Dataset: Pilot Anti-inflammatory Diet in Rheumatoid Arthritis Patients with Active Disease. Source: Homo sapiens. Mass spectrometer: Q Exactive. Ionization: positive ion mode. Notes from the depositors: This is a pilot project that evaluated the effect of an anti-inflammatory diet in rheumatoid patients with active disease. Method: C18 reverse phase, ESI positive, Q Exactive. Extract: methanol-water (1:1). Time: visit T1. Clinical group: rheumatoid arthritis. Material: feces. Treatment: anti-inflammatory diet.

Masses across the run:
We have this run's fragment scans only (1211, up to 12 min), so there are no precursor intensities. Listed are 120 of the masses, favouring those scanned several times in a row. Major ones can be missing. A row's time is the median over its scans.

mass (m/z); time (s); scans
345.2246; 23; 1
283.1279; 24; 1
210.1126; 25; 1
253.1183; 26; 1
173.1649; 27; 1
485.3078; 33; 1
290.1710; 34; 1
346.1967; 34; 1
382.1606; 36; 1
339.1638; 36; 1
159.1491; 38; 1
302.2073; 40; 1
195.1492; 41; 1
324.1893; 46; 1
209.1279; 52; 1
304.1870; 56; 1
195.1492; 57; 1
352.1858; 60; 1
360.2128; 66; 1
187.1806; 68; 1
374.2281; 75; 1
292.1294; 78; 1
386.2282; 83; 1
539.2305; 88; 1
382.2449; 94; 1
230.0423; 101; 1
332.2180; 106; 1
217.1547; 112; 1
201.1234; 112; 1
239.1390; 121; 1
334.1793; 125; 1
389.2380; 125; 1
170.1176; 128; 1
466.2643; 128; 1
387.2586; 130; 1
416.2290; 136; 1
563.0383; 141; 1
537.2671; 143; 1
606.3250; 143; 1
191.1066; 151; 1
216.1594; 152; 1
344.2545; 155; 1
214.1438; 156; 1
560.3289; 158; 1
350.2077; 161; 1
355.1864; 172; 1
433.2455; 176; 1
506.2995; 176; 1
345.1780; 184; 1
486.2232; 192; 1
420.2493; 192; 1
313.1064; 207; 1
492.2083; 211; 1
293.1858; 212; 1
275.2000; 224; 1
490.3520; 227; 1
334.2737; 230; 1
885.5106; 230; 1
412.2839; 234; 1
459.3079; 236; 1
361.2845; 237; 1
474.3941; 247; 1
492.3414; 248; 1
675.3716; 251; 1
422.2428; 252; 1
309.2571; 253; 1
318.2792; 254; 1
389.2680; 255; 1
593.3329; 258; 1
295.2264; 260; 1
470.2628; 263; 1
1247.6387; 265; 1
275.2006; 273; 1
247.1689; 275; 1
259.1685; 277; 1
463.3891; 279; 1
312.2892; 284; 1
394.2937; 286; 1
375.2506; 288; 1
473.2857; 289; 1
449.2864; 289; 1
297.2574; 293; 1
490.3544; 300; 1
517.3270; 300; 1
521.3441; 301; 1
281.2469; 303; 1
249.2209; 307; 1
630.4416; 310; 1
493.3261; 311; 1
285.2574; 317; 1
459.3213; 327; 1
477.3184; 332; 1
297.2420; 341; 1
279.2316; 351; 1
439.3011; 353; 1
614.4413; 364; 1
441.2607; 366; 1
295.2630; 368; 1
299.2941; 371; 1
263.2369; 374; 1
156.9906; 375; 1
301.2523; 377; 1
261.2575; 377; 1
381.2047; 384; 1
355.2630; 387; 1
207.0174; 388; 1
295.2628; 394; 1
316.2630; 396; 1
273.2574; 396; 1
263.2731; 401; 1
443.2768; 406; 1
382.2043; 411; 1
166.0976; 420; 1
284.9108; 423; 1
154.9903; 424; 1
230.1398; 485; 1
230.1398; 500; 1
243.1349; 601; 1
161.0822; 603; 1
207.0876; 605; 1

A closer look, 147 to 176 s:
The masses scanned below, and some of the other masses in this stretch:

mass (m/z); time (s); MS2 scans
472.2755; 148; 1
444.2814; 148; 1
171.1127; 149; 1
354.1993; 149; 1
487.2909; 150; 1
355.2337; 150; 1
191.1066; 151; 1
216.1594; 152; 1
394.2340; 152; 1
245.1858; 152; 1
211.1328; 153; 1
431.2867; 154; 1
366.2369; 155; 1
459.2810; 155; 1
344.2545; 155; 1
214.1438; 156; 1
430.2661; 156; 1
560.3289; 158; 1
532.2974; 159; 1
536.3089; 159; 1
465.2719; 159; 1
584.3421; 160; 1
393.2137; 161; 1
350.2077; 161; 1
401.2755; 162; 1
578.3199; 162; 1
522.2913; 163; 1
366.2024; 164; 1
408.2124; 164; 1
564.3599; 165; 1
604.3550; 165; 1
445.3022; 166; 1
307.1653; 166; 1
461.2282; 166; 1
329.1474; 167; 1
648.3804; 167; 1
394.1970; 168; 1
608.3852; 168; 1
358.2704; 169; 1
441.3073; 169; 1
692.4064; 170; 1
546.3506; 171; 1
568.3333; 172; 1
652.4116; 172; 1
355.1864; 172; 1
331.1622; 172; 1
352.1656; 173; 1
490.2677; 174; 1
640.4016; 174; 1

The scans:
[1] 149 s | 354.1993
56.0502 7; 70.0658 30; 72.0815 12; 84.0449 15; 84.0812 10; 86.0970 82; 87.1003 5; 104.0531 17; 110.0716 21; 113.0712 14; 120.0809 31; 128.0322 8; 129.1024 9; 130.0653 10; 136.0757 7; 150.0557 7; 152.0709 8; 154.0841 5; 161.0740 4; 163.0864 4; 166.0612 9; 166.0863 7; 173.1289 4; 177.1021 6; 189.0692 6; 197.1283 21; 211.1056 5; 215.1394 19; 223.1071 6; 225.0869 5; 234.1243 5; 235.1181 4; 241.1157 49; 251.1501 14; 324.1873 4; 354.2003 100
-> C15H29N3NaO5+; most likely C15H29N3O5 as [M+Na]+. No structure assigned.
Peaks:
  56.0502 C3H6N+
  70.0658 C4H8N+
  72.0815 C4H10N+
  84.0449 C4H6NO+
  84.0812 C5H10N+
  86.0970 C5H12N+
  110.0716 C5H8N3+
  113.0712 C5H9N2O+
  120.0809 C8H10N+
  128.0322 C3H7NNaO3+
  129.1024 C6H13N2O+
  130.0653 C9H8N+
  136.0757 C8H10NO+
  150.0557 C8H8NO2+
  152.0709 C8H10NO2+
  154.0841 C6H13NNaO2+
  163.0864 C9H11N2O+
  166.0612 C7H8N3O2+
  166.0863 C9H12NO2+
  173.1289 C8H17N2O2+ loss of C7H12NNaO3
  177.1021 C10H13N2O+
  197.1283 C10H17N2O2+ loss of C5H12NNaO3
  211.1056 C8H16N2NaO3+ loss of C7H13NO2
  215.1394 C10H19N2O3+ loss of C5H10NNaO2
  234.1243 C12H16N3O2+
  241.1157 C9H18N2NaO4+ loss of C6H11NO
  354.2003 C15H29N3NaO5+ (precursor)

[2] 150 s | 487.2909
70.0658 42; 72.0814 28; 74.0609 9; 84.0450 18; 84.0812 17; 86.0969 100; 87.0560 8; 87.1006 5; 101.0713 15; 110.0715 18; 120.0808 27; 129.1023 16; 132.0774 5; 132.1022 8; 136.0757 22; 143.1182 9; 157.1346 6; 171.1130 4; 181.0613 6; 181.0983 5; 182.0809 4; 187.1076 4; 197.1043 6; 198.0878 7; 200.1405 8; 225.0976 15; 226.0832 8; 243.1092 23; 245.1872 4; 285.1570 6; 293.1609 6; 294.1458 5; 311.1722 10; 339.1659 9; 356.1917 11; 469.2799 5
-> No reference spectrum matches. Formula candidates: C26H39N4O5+, score 0.44. Low-mass fragments fit 143.1182 C7H15N2O+, 136.0757 C8H10NO+, 132.1022 C6H14NO2+, 129.1023 C6H13N2O+, 120.0808 C8H10N+, 110.0715 C5H8N3+, 101.0713 C4H9N2O+, 87.0560 C3H7N2O+, 86.0969 C5H12N+, 84.0812 C5H10N+, 84.0450 C4H6NO+, 74.0609 C3H8NO+, 72.0814 C4H10N+, 70.0658 C4H8N+. Commonly read as 136.0757 (tyrosine immonium), 120.0808 (phenylalanine immonium), 110.0715 (histidine immonium), though other structures fit.

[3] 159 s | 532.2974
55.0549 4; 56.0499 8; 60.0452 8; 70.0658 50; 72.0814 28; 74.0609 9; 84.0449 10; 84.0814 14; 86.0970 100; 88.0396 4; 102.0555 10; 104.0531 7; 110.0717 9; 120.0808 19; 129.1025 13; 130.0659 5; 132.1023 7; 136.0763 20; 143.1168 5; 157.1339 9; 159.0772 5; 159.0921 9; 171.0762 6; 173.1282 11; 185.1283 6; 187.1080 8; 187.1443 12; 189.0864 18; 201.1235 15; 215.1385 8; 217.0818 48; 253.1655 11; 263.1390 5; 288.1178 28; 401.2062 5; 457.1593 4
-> C23H42N5O9+; most likely C23H41N5O9 as [M+H]+. No structure assigned.
Possible structures for C23H41N5O9 [M+H]+ (probability):
  CC(C)CC(N)C(=O)NC(CO)C(=O)NC(CCC(=O)O)C(=O)NC(C)C(=O)NC(CC(C)C)C(=O)O 0.04
  CC(C)CC(NC(=O)C(N)C(C)O)C(=O)NC(C)C(=O)NC(C(=O)NC(CCC(=O)O)C(=O)O)C(C)C 0.04
  CC(C)CC(NC(=O)C(CCC(=O)O)NC(=O)C(NC(=O)C(N)C(C)O)C(C)C)C(=O)NC(C)C(=O)O 0.04
  not listed 0.88
Peaks:
  55.0549 C4H7+
  56.0499 C3H6N+
  60.0452 C2H6NO+
  70.0658 C4H8N+
  72.0814 C4H10N+
  74.0609 C3H8NO+
  84.0449 C4H6NO+
  84.0814 C5H10N+
  86.0970 C5H12N+
  88.0396 C3H6NO2+
  102.0555 C4H8NO2+
  110.0717 C5H8N3+
  120.0808 C8H10N+
  129.1025 C6H13N2O+
  130.0659 C9H8N+
  132.1023 C6H14NO2+
  136.0763 C8H10NO+
  157.1339 C8H17N2O+
  159.0772 C6H11N2O3+
  159.0921 C10H11N2+
  171.0762 C7H11N2O3+
  173.1282 C8H17N2O2+
  185.1283 C9H17N2O2+
  187.1080 C8H15N2O3+
  187.1443 C9H19N2O2+
  189.0864 C7H13N2O4+
  201.1235 C9H17N2O3+
  215.1385 C10H19N2O3+
  217.0818 C8H13N2O5+
  263.1390 C14H19N2O3+

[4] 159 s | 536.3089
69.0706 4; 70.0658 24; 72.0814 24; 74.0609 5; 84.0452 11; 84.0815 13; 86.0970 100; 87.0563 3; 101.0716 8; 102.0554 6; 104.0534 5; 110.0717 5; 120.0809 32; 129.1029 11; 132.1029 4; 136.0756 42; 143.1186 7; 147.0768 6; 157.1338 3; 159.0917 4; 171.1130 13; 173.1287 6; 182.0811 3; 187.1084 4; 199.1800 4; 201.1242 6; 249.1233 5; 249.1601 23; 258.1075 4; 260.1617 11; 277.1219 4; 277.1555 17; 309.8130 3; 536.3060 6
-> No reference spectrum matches. No formula scored well. Low-mass fragments fit 173.1287 C8H17N2O2+, 171.1130 C8H15N2O2+, 147.0768 C5H11N2O3+, 143.1186 C7H15N2O+, 129.1029 C6H13N2O+, 120.0809 C8H10N+, 102.0554 C4H8NO2+, 101.0716 C4H9N2O+, 86.0970 C5H12N+, 84.0815 C5H10N+, 84.0452 C4H6NO+, 72.0814 C4H10N+, 70.0658 C4H8N+. Commonly read as 120.0809 (phenylalanine immonium), 86.0970 (leucine or isoleucine immonium), 70.0658 (proline immonium), though other structures fit.

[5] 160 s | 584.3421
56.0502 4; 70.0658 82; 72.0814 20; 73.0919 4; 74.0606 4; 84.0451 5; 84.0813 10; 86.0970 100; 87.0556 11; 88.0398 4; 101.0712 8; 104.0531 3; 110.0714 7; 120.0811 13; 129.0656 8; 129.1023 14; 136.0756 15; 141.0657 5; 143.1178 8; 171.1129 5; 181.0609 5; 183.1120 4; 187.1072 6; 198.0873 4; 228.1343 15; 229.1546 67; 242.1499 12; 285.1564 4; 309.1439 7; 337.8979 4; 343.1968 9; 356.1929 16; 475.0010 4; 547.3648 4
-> Ion formula probably C26H46N7O8+.
Peaks:
  56.0502 C3H6N+
  70.0658 C4H8N+
  72.0814 C4H10N+
  74.0606 C3H8NO+
  84.0451 C4H6NO+
  84.0813 C5H10N+
  86.0970 C5H12N+
  87.0556 C3H7N2O+
  101.0712 C4H9N2O+
  110.0714 C5H8N3+
  120.0811 C8H10N+
  129.0656 C5H9N2O2+
  129.1023 C6H13N2O+
  136.0756 C8H10NO+
  141.0657 C6H9N2O2+
  143.1178 C7H15N2O+
  171.1129 C8H15N2O2+
  181.0609 C8H9N2O3+
  187.1072 C8H15N2O3+
  198.0873 C8H12N3O3+
  228.1343 C10H18N3O3+
  229.1546 C11H21N2O3+
  242.1499 C11H20N3O3+
  285.1564 C12H21N4O4+
  356.1929 C15H26N5O5+

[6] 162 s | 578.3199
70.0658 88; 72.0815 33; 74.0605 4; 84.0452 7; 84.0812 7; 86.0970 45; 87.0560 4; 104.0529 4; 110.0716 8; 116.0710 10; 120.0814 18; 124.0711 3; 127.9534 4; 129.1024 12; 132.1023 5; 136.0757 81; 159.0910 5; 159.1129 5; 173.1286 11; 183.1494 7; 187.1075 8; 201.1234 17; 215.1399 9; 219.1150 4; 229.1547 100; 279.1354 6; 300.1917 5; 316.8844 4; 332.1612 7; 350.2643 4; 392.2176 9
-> C28H44N5O8+; most likely C28H43N5O8 as [M+H]+. No structure assigned. Class: Polypeptides.
Peaks:
  70.0658 C4H8N+
  72.0815 C4H10N+
  84.0452 C4H6NO+
  84.0812 C5H10N+
  86.0970 C5H12N+
  110.0716 C5H8N3+
  116.0710 C5H10NO2+
  120.0814 C8H10N+
  129.1024 C6H13N2O+
  132.1023 C6H14NO2+
  136.0757 C8H10NO+
  159.0910 C10H11N2+
  159.1129 C7H15N2O2+
  173.1286 C8H17N2O2+
  183.1494 C10H19N2O+
  187.1075 C8H15N2O3+
  201.1234 C9H17N2O3+
  215.1399 C10H19N2O3+
  229.1547 C11H21N2O3+
  279.1354 C14H19N2O4+
  300.1917 C14H26N3O4+
  332.1612 C17H22N3O4+
  350.2643 C16H36N3O5+
  392.2176 C20H30N3O5+ loss of C8H14N2O3

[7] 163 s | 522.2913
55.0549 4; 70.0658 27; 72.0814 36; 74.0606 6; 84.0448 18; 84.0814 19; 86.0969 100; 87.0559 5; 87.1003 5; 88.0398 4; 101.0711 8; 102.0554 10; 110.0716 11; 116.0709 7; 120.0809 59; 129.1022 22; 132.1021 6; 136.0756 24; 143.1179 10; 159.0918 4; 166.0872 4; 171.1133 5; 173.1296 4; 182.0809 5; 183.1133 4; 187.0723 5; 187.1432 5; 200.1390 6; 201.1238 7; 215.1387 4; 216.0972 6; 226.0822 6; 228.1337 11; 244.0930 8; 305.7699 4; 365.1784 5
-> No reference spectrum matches. Formula candidates: C25H40N5O7+, score 0.08. Low-mass fragments fit 171.1133 C8H15N2O2+, 143.1179 C7H15N2O+, 132.1021 C6H14NO2+, 129.1022 C6H13N2O+, 120.0809 C8H10N+, 116.0709 C5H10NO2+, 110.0716 C5H8N3+, 102.0554 C4H8NO2+, 101.0711 C4H9N2O+, 86.0969 C5H12N+, 84.0814 C5H10N+, 84.0448 C4H6NO+, 74.0606 C3H8NO+, 72.0814 C4H10N+, 70.0658 C4H8N+. Commonly read as 120.0809 (phenylalanine immonium), 86.0969 (leucine or isoleucine immonium), 84.0814 (lysine or pipecolate immonium), though other structures fit.

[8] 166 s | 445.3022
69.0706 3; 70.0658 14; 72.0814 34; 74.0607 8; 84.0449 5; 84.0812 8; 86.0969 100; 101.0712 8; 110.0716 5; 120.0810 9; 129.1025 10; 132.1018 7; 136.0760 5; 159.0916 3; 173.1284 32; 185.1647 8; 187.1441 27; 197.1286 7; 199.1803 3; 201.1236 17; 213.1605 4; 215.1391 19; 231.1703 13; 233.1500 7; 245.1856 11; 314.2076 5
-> C21H41N4O6+; most likely C21H40N4O6 as [M+H]+. No structure assigned.
Peaks:
  70.0658 C4H8N+
  72.0814 C4H10N+
  74.0607 C3H8NO+
  84.0449 C4H6NO+
  84.0812 C5H10N+
  86.0969 C5H12N+
  101.0712 C4H9N2O+
  110.0716 C5H8N3+
  120.0810 C8H10N+
  129.1025 C6H13N2O+
  132.1018 C6H14NO2+
  136.0760 C8H10NO+
  173.1284 C8H17N2O2+
  185.1647 C10H21N2O+
  187.1441 C9H19N2O2+
  197.1286 C10H17N2O2+
  201.1236 C9H17N2O3+
  215.1391 C10H19N2O3+
  231.1703 C11H23N2O3+
  233.1500 C10H21N2O4+
  245.1856 C12H25N2O3+
  314.2076 C15H28N3O4+ loss of C6H13NO2

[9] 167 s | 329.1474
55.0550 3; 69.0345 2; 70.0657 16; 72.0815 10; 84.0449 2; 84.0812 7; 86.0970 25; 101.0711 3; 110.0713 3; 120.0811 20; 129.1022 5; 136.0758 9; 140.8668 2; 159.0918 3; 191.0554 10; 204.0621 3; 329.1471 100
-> Composition C16H22N2NaO4+; not identified further. This ion alone may not settle the call.
Peaks:
  55.0550 C4H7+
  69.0345 C4H5O+
  70.0657 C4H8N+
  72.0815 C4H10N+
  84.0449 C4H6NO+
  84.0812 C5H10N+
  86.0970 C5H12N+
  101.0711 C4H9N2O+
  120.0811 C8H10N+
  129.1022 C6H13N2O+
  136.0758 C8H10NO+ loss of C8H12NNaO3
  159.0918 C10H11N2+ loss of C6H11NaO4
  191.0554 C8H10NNaO3+•
  329.1471 C16H22N2NaO4+ (precursor)

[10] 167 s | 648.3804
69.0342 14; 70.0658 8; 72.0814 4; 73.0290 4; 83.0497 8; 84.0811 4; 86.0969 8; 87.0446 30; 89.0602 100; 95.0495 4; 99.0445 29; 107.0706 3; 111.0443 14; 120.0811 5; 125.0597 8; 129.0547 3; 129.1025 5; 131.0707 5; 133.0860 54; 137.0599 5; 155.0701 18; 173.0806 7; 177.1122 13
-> C28H58NO15+; most likely C28H54O15 as [M+NH4]+. No structure assigned.
Possible structures for C28H54O15 [M+NH4]+ (probability):
  OCCOCCOCCOCCOCCOCCOC1COC2C(OCCOCCOCCOCCOCCO)COC12 (in silico) 0.14
  not listed 0.86
Peaks:
  69.0342 C4H5O+
  83.0497 C5H7O+
  87.0446 C4H7O2+
  89.0602 C4H9O2+
  99.0445 C5H7O2+
  111.0443 C6H7O2+
  125.0597 C7H9O2+
  131.0707 C6H11O3+
  133.0860 C6H13O3+
  137.0599 C8H9O2+
  155.0701 C8H11O3+
  173.0806 C8H13O4+
  177.1122 C8H17O4+

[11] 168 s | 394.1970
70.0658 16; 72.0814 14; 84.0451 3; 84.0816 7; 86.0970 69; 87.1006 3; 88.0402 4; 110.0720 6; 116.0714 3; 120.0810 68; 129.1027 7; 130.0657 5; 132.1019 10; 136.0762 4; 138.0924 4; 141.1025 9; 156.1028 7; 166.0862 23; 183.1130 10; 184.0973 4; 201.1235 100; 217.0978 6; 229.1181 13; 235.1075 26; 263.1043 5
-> C19H28N3O6+; most likely C19H27N3O6 as [M+H]+. No structure assigned. Class: Polypeptides.
Possible structures for C19H27N3O6 [M+H]+ (probability):
  Asp-Ile-Phe, CCC(C)C(NC(=O)C(N)CC(=O)O)C(=O)NC(Cc1ccccc1)C(=O)O 0.52
  Asp-Leu-Phe, CC(C)CC(NC(=O)C(N)CC(=O)O)C(=O)NC(Cc1ccccc1)C(=O)O 0.07
  not listed 0.41
Peaks:
  70.0658 C4H8N+
  72.0814 C4H10N+
  84.0816 C5H10N+
  86.0970 C5H12N+
  110.0720 C5H8N3+
  120.0810 C8H10N+
  129.1027 C6H13N2O+
  130.0657 C9H8N+
  132.1019 C6H14NO2+
  141.1025 C7H13N2O+
  156.1028 C8H14NO2+
  166.0862 C9H12NO2+
  183.1130 C9H15N2O2+
  201.1235 C9H17N2O3+ loss of C10H11NO3
  217.0978 C12H13N2O2+ loss of C7H15NO4
  229.1181 C10H17N2O4+ loss of C9H11NO2
  235.1075 C12H15N2O3+ loss of C7H13NO3

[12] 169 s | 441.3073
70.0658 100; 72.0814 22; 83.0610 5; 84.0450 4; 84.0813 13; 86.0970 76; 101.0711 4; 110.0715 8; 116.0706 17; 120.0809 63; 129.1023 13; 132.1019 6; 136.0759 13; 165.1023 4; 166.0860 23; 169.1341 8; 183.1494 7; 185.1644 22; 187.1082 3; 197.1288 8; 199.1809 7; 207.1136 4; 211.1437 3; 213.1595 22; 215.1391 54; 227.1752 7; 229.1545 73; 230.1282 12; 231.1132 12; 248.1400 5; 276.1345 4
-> C22H41N4O5+; most likely C22H40N4O5 as [M+H]+. No structure assigned. Class: Polypeptides.
Peaks:
  70.0658 C4H8N+
  72.0814 C4H10N+
  83.0610 C4H7N2+
  84.0450 C4H6NO+
  84.0813 C5H10N+
  86.0970 C5H12N+
  101.0711 C4H9N2O+
  110.0715 C5H8N3+
  116.0706 C5H10NO2+
  120.0809 C8H10N+
  129.1023 C6H13N2O+
  132.1019 C6H14NO2+
  136.0759 C8H10NO+
  165.1023 C9H13N2O+
  166.0860 C9H12NO2+
  169.1341 C9H17N2O+
  183.1494 C10H19N2O+
  185.1644 C10H21N2O+
  197.1288 C10H17N2O2+
  199.1809 C11H23N2O+
  207.1136 C11H15N2O2+
  213.1595 C11H21N2O2+
  215.1391 C10H19N2O3+
  227.1752 C12H23N2O2+
  229.1545 C11H21N2O3+
  230.1282 C13H16N3O+
  231.1132 C13H15N2O2+

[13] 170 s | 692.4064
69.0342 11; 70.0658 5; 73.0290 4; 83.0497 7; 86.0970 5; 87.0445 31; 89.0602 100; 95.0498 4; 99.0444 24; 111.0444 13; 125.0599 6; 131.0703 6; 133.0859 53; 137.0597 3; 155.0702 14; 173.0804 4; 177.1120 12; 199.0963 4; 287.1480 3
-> C30H62NO16+; most likely C30H58O16 as [M+NH4]+. No structure assigned.
Peaks:
  69.0342 C4H5O+
  73.0290 C3H5O2+
  83.0497 C5H7O+
  87.0445 C4H7O2+
  89.0602 C4H9O2+
  99.0444 C5H7O2+
  111.0444 C6H7O2+
  125.0599 C7H9O2+
  131.0703 C6H11O3+
  133.0859 C6H13O3+
  155.0702 C8H11O3+
  177.1120 C8H17O4+

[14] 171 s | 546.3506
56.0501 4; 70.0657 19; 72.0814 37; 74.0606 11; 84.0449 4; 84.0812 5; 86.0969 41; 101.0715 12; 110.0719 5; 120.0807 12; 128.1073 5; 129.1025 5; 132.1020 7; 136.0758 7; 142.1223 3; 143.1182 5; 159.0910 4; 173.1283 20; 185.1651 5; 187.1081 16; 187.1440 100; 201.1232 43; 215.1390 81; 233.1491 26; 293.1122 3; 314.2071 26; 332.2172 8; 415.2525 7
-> Ion formula probably C25H48N5O8+. This ion alone may not settle the call.
Peaks:
  70.0657 C4H8N+
  72.0814 C4H10N+
  74.0606 C3H8NO+
  84.0812 C5H10N+
  86.0969 C5H12N+
  101.0715 C4H9N2O+
  110.0719 C5H8N3+
  120.0807 C8H10N+
  128.1073 C7H14NO+
  129.1025 C6H13N2O+
  132.1020 C6H14NO2+
  136.0758 C8H10NO+
  143.1182 C7H15N2O+
  159.0910 C10H11N2+
  173.1283 C8H17N2O2+
  185.1651 C10H21N2O+
  187.1081 C8H15N2O3+
  187.1440 C9H19N2O2+
  201.1232 C9H17N2O3+
  215.1390 C10H19N2O3+
  233.1491 C10H21N2O4+
  314.2071 C15H28N3O4+
  332.2172 C15H30N3O5+

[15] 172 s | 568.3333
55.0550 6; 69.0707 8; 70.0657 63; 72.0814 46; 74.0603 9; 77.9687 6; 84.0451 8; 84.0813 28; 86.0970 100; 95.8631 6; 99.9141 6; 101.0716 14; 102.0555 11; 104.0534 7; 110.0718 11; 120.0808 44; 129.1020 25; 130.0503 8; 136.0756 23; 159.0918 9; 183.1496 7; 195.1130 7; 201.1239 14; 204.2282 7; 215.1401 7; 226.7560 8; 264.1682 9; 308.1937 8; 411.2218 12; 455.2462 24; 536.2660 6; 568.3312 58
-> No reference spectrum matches. Formula candidates: C27H46N5O8+, score 0.13. Low-mass fragments fit 159.0918 C10H11N2+, 130.0503 C5H8NO3+, 120.0808 C8H10N+, 102.0555 C4H8NO2+, 101.0716 C4H9N2O+, 86.0970 C5H12N+, 84.0813 C5H10N+, 84.0451 C4H6NO+, 74.0603 C3H8NO+, 72.0814 C4H10N+, 70.0657 C4H8N+, 55.0550 C4H7+. Commonly read as 120.0808 (phenylalanine immonium), 86.0970 (leucine or isoleucine immonium), 84.0813 (lysine or pipecolate immonium), though other structures fit.

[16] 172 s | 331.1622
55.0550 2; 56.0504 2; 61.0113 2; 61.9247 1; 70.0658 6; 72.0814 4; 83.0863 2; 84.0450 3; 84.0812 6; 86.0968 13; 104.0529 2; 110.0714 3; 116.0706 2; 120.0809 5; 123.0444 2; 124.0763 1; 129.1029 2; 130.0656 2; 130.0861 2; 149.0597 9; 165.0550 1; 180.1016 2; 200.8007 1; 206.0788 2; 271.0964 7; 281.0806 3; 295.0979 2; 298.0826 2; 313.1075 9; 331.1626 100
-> Composition C16H24N2NaO4+; not identified further. This ion alone may not settle the call.
Peaks:
  55.0550 C4H7+
  56.0504 C3H6N+
  70.0658 C4H8N+
  72.0814 C4H10N+
  83.0863 C6H11+
  84.0450 C4H6NO+
  84.0812 C5H10N+
  86.0968 C5H12N+
  116.0706 C5H10NO2+
  120.0809 C8H10N+
  123.0444 C7H7O2+
  124.0763 C7H10NO+
  129.1029 C6H13N2O+
  130.0656 C9H8N+
  130.0861 C6H12NO2+
  149.0597 C9H9O2+ loss of C7H15N2NaO2
  165.0550 C9H9O3+ loss of C7H15N2NaO
  180.1016 C10H14NO2+ loss of C6H10NNaO2
  206.0788 C9H13NNaO3+ loss of C7H11NO
  331.1626 C16H24N2NaO4+ (precursor)

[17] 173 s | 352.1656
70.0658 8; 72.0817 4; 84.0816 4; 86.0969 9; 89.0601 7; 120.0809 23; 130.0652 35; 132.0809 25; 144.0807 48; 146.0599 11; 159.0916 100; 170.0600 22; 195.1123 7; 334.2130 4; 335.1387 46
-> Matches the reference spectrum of Trp-Phe. Formula C20H21N3O3, ion [M+H]+, structure NC(Cc1c[nH]c2ccccc12)C(=O)NC(Cc1ccccc1)C(=O)O. Isomers are not excluded. Class: Organic acids and derivatives > Carboxylic acids and derivatives.
Peaks:
  120.0809 C8H10N+ phenylalanine immonium
  130.0652 C9H8N+ indolylmethyl (quinolinium)
  132.0809 C9H10N+
  144.0807 C10H10N+
  146.0599 C9H8NO+
  159.0916 C10H11N2+ tryptophan immonium
  170.0600 C11H8NO+ loss of C9H14N2O2
  335.1387 C20H19N2O3+ loss of NH3

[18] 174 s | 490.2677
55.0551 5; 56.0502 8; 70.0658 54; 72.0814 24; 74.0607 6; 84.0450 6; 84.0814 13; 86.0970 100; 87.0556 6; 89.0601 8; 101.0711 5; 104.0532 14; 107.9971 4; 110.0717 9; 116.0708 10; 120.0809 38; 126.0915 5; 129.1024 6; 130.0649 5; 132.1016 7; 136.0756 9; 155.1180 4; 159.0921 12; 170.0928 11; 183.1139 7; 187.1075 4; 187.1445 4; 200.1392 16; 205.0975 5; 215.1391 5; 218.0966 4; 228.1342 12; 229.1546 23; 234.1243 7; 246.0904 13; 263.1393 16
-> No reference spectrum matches. No formula scored well. Low-mass fragments fit 170.0928 C7H12N3O2+, 159.0921 C10H11N2+, 130.0649 C9H8N+, 129.1024 C6H13N2O+, 126.0915 C7H12NO+, 120.0809 C8H10N+, 116.0708 C5H10NO2+, 101.0711 C4H9N2O+, 89.0601 C4H9O2+, 87.0556 C3H7N2O+, 86.0970 C5H12N+, 84.0814 C5H10N+, 84.0450 C4H6NO+, 74.0607 C3H8NO+, 72.0814 C4H10N+, 70.0658 C4H8N+, 56.0502 C3H6N+. Commonly read as 120.0809 (phenylalanine immonium), 86.0970 (leucine or isoleucine immonium), 70.0658 (proline immonium), though other structures fit.

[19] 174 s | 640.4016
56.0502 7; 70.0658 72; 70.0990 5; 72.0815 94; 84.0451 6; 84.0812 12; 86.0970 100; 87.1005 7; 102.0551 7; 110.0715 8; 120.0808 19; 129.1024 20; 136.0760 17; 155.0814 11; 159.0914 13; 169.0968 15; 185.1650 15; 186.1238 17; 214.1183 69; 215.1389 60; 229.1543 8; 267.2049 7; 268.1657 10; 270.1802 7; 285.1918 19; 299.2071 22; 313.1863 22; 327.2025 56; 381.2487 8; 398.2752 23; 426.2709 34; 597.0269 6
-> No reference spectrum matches. No formula scored well. Low-mass fragments fit 159.0914 C10H11N2+, 136.0760 C8H10NO+, 129.1024 C6H13N2O+, 120.0808 C8H10N+, 110.0715 C5H8N3+, 102.0551 C4H8NO2+, 86.0970 C5H12N+, 84.0812 C5H10N+, 84.0451 C4H6NO+, 72.0815 C4H10N+, 70.0658 C4H8N+, 56.0502 C3H6N+. Commonly read as 136.0760 (tyrosine immonium), 120.0808 (phenylalanine immonium), 86.0970 (leucine or isoleucine immonium), though other structures fit.

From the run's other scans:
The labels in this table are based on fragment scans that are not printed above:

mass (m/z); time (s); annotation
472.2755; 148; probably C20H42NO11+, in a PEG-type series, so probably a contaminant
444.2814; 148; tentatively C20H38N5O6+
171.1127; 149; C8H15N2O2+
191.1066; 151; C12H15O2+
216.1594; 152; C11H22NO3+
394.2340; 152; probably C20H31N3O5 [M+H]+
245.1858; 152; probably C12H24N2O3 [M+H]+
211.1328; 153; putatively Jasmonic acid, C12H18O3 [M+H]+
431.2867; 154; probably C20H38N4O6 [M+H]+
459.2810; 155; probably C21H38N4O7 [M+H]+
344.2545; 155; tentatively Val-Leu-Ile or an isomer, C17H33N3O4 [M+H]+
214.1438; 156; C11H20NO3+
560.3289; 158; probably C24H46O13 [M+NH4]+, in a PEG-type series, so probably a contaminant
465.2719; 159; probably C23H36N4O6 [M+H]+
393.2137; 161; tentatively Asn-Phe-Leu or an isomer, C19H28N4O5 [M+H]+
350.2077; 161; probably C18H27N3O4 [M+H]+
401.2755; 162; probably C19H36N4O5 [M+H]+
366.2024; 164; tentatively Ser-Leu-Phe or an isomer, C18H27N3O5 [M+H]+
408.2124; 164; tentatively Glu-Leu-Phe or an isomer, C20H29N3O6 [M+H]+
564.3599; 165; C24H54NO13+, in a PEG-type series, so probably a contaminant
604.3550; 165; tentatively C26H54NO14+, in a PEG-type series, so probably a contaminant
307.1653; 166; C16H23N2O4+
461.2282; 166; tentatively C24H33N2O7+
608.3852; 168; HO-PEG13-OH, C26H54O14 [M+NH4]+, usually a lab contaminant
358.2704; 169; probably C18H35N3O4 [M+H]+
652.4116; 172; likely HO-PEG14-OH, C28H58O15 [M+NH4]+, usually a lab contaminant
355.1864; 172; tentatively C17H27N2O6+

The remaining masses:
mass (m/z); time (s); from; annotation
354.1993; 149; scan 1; probably C15H29N3O5 [M+Na]+
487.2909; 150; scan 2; unlabelled
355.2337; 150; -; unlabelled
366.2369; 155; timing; probably [M+Na]+ of the molecule that gives 344.2545 (tentatively Val-Leu-Ile or an isomer)
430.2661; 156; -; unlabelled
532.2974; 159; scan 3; probably C23H41N5O9 [M+H]+
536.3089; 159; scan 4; unlabelled
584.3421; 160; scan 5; tentatively C26H46N7O8+
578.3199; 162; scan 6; probably C28H43N5O8 [M+H]+
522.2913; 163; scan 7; unlabelled
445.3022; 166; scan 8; probably C21H40N4O6 [M+H]+
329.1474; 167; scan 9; probably C16H22N2NaO4+
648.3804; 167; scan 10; probably C28H54O15 [M+NH4]+, in a PEG-type series, so probably a contaminant
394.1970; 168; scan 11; probably C19H27N3O6 [M+H]+
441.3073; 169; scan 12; probably C22H40N4O5 [M+H]+
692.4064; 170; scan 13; probably C30H58O16 [M+NH4]+, in a PEG-type series, so probably a contaminant
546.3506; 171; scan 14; tentatively C25H48N5O8+
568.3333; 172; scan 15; unlabelled
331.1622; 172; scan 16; probably C16H24N2NaO4+
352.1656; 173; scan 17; putatively Trp-Phe, C20H21N3O3 [M+H]+
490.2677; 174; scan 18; unlabelled
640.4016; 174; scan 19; unlabelled

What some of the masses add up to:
- At 155 s, 2 masses probably come from one molecule, tentatively Val-Leu-Ile or an isomer (C17H33N3O4): 344.2545 [M+H]+ and 366.2369 [M+Na]+.